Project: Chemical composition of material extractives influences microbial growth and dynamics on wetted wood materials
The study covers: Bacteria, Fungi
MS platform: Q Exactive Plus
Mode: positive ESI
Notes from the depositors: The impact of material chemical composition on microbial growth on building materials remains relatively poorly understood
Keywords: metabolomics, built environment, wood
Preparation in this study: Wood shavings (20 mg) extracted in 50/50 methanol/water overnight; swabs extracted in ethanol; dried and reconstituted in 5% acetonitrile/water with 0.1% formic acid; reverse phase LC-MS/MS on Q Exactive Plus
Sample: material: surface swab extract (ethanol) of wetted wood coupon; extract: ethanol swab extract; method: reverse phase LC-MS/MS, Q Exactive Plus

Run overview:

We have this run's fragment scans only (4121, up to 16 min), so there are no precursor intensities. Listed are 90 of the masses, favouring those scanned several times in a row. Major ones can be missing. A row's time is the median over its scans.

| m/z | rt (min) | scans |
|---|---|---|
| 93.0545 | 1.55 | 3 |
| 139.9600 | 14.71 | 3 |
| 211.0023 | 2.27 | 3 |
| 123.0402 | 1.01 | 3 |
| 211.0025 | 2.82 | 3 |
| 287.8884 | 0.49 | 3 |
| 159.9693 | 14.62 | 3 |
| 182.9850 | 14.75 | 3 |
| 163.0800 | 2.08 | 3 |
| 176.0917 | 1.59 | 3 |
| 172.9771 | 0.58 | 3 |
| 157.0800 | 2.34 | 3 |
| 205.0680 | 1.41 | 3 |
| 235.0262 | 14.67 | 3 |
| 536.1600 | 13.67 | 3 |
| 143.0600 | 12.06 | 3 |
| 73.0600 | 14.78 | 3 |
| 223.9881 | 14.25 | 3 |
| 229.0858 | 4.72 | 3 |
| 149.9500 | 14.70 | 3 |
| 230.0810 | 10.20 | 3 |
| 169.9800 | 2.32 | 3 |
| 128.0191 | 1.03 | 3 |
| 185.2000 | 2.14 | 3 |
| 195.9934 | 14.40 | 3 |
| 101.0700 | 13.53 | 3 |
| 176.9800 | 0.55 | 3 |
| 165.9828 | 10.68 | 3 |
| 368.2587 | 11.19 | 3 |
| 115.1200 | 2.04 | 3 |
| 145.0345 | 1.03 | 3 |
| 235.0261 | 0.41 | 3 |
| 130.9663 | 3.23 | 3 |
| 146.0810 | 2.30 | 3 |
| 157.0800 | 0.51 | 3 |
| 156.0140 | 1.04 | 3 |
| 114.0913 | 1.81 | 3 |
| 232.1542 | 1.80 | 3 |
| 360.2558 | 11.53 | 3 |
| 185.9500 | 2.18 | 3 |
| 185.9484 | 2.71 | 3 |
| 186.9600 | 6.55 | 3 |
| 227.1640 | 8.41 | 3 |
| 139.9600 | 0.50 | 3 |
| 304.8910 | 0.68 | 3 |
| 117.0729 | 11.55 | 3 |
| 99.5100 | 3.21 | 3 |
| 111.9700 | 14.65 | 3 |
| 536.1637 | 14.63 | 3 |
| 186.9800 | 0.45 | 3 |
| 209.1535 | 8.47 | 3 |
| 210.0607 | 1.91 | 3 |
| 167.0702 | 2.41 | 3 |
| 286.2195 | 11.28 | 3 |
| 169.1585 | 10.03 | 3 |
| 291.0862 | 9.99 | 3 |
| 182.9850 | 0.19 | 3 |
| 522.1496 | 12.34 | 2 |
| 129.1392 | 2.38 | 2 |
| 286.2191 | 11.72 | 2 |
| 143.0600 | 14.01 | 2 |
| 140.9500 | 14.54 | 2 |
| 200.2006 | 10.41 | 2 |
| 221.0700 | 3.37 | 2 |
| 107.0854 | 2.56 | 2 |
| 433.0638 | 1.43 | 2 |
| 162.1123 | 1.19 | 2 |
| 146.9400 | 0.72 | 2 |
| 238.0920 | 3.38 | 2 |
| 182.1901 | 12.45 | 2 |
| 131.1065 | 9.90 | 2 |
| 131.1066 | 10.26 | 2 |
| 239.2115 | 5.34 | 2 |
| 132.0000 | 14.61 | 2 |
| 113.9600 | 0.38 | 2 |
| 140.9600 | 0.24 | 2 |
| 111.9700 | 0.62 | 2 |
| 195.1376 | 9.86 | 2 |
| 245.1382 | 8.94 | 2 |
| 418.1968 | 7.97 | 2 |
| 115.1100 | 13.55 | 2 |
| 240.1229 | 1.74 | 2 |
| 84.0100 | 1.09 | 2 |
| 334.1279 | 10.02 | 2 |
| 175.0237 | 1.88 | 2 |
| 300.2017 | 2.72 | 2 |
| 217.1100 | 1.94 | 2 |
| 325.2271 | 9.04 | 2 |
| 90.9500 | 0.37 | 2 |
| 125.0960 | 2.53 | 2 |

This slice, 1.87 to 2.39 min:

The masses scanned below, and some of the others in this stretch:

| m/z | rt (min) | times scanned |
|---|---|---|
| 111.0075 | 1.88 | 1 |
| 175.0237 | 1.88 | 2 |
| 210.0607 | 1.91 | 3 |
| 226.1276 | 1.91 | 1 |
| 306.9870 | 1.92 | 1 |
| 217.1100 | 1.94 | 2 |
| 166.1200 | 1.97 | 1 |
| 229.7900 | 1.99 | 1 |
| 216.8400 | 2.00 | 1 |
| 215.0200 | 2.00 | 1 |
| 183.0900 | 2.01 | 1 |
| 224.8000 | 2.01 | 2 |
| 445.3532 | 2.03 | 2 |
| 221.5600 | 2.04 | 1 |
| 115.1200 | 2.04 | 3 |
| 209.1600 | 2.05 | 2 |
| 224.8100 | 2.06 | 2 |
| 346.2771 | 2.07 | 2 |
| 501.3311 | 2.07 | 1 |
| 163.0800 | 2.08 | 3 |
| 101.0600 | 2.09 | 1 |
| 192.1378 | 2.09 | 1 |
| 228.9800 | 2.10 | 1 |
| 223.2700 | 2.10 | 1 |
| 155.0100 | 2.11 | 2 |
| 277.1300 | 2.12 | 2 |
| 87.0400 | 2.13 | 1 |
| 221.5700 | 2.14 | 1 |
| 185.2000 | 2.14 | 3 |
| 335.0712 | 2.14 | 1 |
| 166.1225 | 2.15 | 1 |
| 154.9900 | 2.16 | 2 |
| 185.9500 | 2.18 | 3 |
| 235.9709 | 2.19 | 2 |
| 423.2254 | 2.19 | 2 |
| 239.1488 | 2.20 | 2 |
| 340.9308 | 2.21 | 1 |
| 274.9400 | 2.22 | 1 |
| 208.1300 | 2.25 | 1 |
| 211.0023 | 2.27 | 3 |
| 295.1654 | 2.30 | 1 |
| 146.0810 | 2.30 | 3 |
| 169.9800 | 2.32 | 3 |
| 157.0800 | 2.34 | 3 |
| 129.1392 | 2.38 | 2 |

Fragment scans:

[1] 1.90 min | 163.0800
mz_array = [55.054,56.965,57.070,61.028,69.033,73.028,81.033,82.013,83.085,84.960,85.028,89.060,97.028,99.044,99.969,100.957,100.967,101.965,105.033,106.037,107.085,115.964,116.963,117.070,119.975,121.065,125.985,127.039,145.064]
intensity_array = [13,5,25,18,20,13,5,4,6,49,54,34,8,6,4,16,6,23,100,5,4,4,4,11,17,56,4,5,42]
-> Fragments with one fitting formula: 89.060 C4H9O2+, 83.085 C6H11+, 73.028 C3H5O2+, 61.028 C2H5O2+, 57.070 C4H9+, 55.054 C4H7+. Possible markers: 89.060 (polyethylene glycol unit).

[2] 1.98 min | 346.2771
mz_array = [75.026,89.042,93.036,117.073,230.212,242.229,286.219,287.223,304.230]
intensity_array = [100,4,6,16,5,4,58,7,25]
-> Neutral losses: C3H6 to 304.230. Formula candidates: C19H40NO2S+, score 0.32.

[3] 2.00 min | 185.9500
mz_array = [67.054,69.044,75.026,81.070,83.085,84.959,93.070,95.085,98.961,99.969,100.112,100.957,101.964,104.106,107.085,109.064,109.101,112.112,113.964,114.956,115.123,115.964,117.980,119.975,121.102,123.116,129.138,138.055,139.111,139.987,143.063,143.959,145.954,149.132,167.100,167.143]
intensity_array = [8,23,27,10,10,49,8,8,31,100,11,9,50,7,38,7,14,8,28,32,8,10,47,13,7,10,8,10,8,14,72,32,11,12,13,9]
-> Reads as inorganic or metal-containing ion.

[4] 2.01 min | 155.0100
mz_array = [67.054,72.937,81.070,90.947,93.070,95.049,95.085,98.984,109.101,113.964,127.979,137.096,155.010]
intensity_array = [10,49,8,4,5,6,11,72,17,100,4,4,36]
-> Ion formula C3H8O5P+; adduct and structure open. Much of the strong signal is not assigned to this ion.

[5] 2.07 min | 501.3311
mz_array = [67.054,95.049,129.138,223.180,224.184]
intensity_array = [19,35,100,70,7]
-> Fragments with one fitting formula: 129.138 C7H17N2+. Formula candidates: C29H45N2O5+, score 0.24.

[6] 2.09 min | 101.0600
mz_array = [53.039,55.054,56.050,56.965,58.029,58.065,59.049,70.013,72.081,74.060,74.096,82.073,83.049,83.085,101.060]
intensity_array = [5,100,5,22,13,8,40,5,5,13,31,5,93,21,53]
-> C5H9O2+; most likely C5H8O2 as [M+H]+. No structure assigned.
Candidates for C5H8O2 [M+H]+, with the chance of each:
  Acetylacetone, CC(=O)CC(C)=O, p=35%
  4-Oxopentanal, CC(=O)CCC=O, p=10%
  Glutaraldehyde, O=CCCCC=O, p=9%
  none of these, p=46%
Peaks:
  53.039 C4H5+ loss of CH4O2
  55.054 C4H7+ loss of CH2O2
  59.049 C3H7O+ loss of C2H2O
  83.049 C5H7O+ loss of H2O
  101.060 C5H9O2+ (precursor)

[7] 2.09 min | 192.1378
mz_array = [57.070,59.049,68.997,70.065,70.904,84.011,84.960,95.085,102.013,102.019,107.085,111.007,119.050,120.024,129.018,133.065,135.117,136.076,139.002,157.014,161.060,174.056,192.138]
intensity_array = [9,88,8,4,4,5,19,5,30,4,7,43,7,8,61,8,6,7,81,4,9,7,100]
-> Ion formula probably C12H18NO+. This ion alone may not settle the call.

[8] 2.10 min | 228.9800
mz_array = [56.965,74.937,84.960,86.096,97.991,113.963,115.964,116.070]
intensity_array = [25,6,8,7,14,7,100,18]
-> Reads as inorganic or metal-containing ion.

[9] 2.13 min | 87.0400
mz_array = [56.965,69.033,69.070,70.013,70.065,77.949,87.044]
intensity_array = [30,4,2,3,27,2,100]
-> No annotation.

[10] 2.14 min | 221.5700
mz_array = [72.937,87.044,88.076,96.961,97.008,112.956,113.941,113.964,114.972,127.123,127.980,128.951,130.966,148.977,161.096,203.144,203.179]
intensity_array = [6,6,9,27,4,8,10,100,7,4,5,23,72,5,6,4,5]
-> Reads as inorganic or metal-containing ion.

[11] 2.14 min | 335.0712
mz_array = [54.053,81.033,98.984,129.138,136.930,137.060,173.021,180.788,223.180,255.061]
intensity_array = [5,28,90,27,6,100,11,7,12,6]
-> C9H20O11P+; most likely C9H19O11P as [M+H]+. No structure assigned.
Candidates for C9H19O11P [M+H]+, with the chance of each:
  Glycerylphosphoinositol, O=P(O)(OCC(O)CO)OC1C(O)C(O)C(O)C(O)C1O, p=21%
  O=P(O)(OC(CO)CO)OC1C(O)C(O)C(O)C(O)C1O (in silico), p=4%
  none of these, p=75%
Peaks:
  81.033 C5H5O+
  98.984 H4O4P+
  137.060 C8H9O2+
  173.021 C3H10O6P+
  255.061 C8H16O7P+ loss of CH4O4

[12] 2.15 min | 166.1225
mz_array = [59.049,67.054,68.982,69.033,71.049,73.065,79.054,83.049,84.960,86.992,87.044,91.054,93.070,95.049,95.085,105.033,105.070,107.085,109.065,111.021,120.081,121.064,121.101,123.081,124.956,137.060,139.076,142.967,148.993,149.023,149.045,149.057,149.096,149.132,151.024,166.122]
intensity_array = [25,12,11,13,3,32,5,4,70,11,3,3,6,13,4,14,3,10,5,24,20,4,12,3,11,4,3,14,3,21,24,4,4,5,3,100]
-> Ion formula probably C10H16NO+.

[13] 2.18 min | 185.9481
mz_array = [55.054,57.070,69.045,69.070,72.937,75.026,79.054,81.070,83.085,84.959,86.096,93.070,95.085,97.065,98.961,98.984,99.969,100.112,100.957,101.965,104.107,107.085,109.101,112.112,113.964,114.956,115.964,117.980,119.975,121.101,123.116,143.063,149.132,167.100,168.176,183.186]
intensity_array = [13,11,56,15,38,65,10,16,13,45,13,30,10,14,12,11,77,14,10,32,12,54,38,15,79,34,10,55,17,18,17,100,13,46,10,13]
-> Reads as inorganic or metal-containing ion.

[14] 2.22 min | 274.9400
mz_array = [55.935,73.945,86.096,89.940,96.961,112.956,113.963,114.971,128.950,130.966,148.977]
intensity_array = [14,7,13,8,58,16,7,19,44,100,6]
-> Reads as inorganic or metal-containing ion.

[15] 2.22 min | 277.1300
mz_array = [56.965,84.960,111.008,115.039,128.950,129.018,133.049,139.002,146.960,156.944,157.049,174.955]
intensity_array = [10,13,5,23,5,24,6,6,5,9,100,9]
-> Likely Triethyl citrate, CCOC(=O)CC(O)(CC(=O)OCC)C(=O)OCC (C12H20O7, [M+H]+). Class: Carboxylic acids and derivatives.
Candidates for C12H20O7 [M+H]+, with the chance of each:
  Triethyl citrate, CCOC(=O)CC(O)(CC(=O)OCC)C(=O)OCC, p=90%
  none of these, p=10%
Peaks:
  111.008 C5H3O3+
  115.039 C5H7O3+
  129.018 C5H5O4+
  133.049 C5H9O4+
  157.049 C7H9O4+

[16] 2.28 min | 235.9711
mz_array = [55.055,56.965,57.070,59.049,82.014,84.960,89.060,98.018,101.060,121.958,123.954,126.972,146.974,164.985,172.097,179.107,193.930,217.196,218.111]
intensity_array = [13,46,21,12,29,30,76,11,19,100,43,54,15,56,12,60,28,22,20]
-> Reads as inorganic or metal-containing ion.

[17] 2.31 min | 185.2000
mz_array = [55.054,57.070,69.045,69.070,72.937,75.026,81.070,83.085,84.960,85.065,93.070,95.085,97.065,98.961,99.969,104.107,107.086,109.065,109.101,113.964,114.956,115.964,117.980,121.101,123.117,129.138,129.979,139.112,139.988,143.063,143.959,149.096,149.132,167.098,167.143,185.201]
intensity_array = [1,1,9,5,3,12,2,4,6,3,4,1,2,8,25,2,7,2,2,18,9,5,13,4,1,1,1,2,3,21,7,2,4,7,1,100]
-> Fragments with one fitting formula: 129.138 C7H17N2+, 83.085 C6H11+, 69.070 C5H9+, 57.070 C4H9+, 55.054 C4H7+.

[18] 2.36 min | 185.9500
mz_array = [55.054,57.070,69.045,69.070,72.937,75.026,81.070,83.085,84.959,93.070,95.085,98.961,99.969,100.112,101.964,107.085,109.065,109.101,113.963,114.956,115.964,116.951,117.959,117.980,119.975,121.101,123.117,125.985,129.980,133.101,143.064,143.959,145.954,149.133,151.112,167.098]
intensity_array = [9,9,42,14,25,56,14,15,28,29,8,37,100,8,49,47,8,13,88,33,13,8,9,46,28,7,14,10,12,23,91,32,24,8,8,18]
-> Reads as inorganic or metal-containing ion.

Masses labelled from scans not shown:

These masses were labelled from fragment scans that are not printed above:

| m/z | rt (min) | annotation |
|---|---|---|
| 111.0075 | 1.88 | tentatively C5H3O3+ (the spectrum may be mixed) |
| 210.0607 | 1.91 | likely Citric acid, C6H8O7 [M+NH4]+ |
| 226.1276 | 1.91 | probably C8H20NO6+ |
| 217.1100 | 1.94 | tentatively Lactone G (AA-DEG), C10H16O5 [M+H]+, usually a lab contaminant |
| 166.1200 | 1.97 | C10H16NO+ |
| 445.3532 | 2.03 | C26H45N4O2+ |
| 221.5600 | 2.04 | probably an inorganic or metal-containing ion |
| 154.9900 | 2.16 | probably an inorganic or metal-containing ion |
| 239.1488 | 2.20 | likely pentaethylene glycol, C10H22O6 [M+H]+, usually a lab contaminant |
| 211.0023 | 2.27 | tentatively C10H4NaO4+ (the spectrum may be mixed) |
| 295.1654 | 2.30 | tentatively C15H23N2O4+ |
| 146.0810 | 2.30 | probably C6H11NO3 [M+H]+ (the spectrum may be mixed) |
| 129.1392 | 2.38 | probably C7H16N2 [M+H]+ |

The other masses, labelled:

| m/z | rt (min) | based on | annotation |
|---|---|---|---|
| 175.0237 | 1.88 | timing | probably [M+H-H2O]+ of the molecule that gives 210.0607 (likely Citric acid) |
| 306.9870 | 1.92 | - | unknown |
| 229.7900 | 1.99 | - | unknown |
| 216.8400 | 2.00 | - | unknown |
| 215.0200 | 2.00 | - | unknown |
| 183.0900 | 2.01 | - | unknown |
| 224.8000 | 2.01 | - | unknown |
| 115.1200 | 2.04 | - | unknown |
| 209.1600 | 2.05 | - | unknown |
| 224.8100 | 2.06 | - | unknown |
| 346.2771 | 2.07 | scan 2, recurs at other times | unknown (perhaps background, or a peak's tail) |
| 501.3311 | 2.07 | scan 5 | unknown |
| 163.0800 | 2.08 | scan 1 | unknown |
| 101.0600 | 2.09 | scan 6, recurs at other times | probably C5H8O2 [M+H]+ (perhaps background, or a peak's tail) |
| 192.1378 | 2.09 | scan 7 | tentatively C12H18NO+ |
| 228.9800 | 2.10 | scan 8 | probably an inorganic or metal-containing ion |
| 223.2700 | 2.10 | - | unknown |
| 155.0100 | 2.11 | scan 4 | probably C3H8O5P+ (the spectrum may be mixed) |
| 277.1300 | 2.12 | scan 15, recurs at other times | likely Triethyl citrate, C12H20O7 [M+H]+, usually a lab contaminant (perhaps background, or a peak's tail) |
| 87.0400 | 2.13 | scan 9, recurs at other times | unknown (perhaps background, or a peak's tail) |
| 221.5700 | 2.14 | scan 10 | probably an inorganic or metal-containing ion |
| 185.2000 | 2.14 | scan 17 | unknown |
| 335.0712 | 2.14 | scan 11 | probably C9H19O11P [M+H]+ |
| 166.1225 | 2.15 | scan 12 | tentatively C10H16NO+ |
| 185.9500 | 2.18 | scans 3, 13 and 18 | probably an inorganic or metal-containing ion |
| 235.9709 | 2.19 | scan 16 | probably an inorganic or metal-containing ion |
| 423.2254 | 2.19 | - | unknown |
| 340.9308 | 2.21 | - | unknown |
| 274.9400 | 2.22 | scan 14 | probably an inorganic or metal-containing ion |
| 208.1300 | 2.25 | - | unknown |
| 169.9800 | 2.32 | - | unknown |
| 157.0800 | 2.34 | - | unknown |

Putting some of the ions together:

- At 1.91 min, 2 masses probably come from one molecule, likely Citric acid (C6H8O7): 210.0607 [M+NH4]+ and 175.0237 [M+H-H2O]+.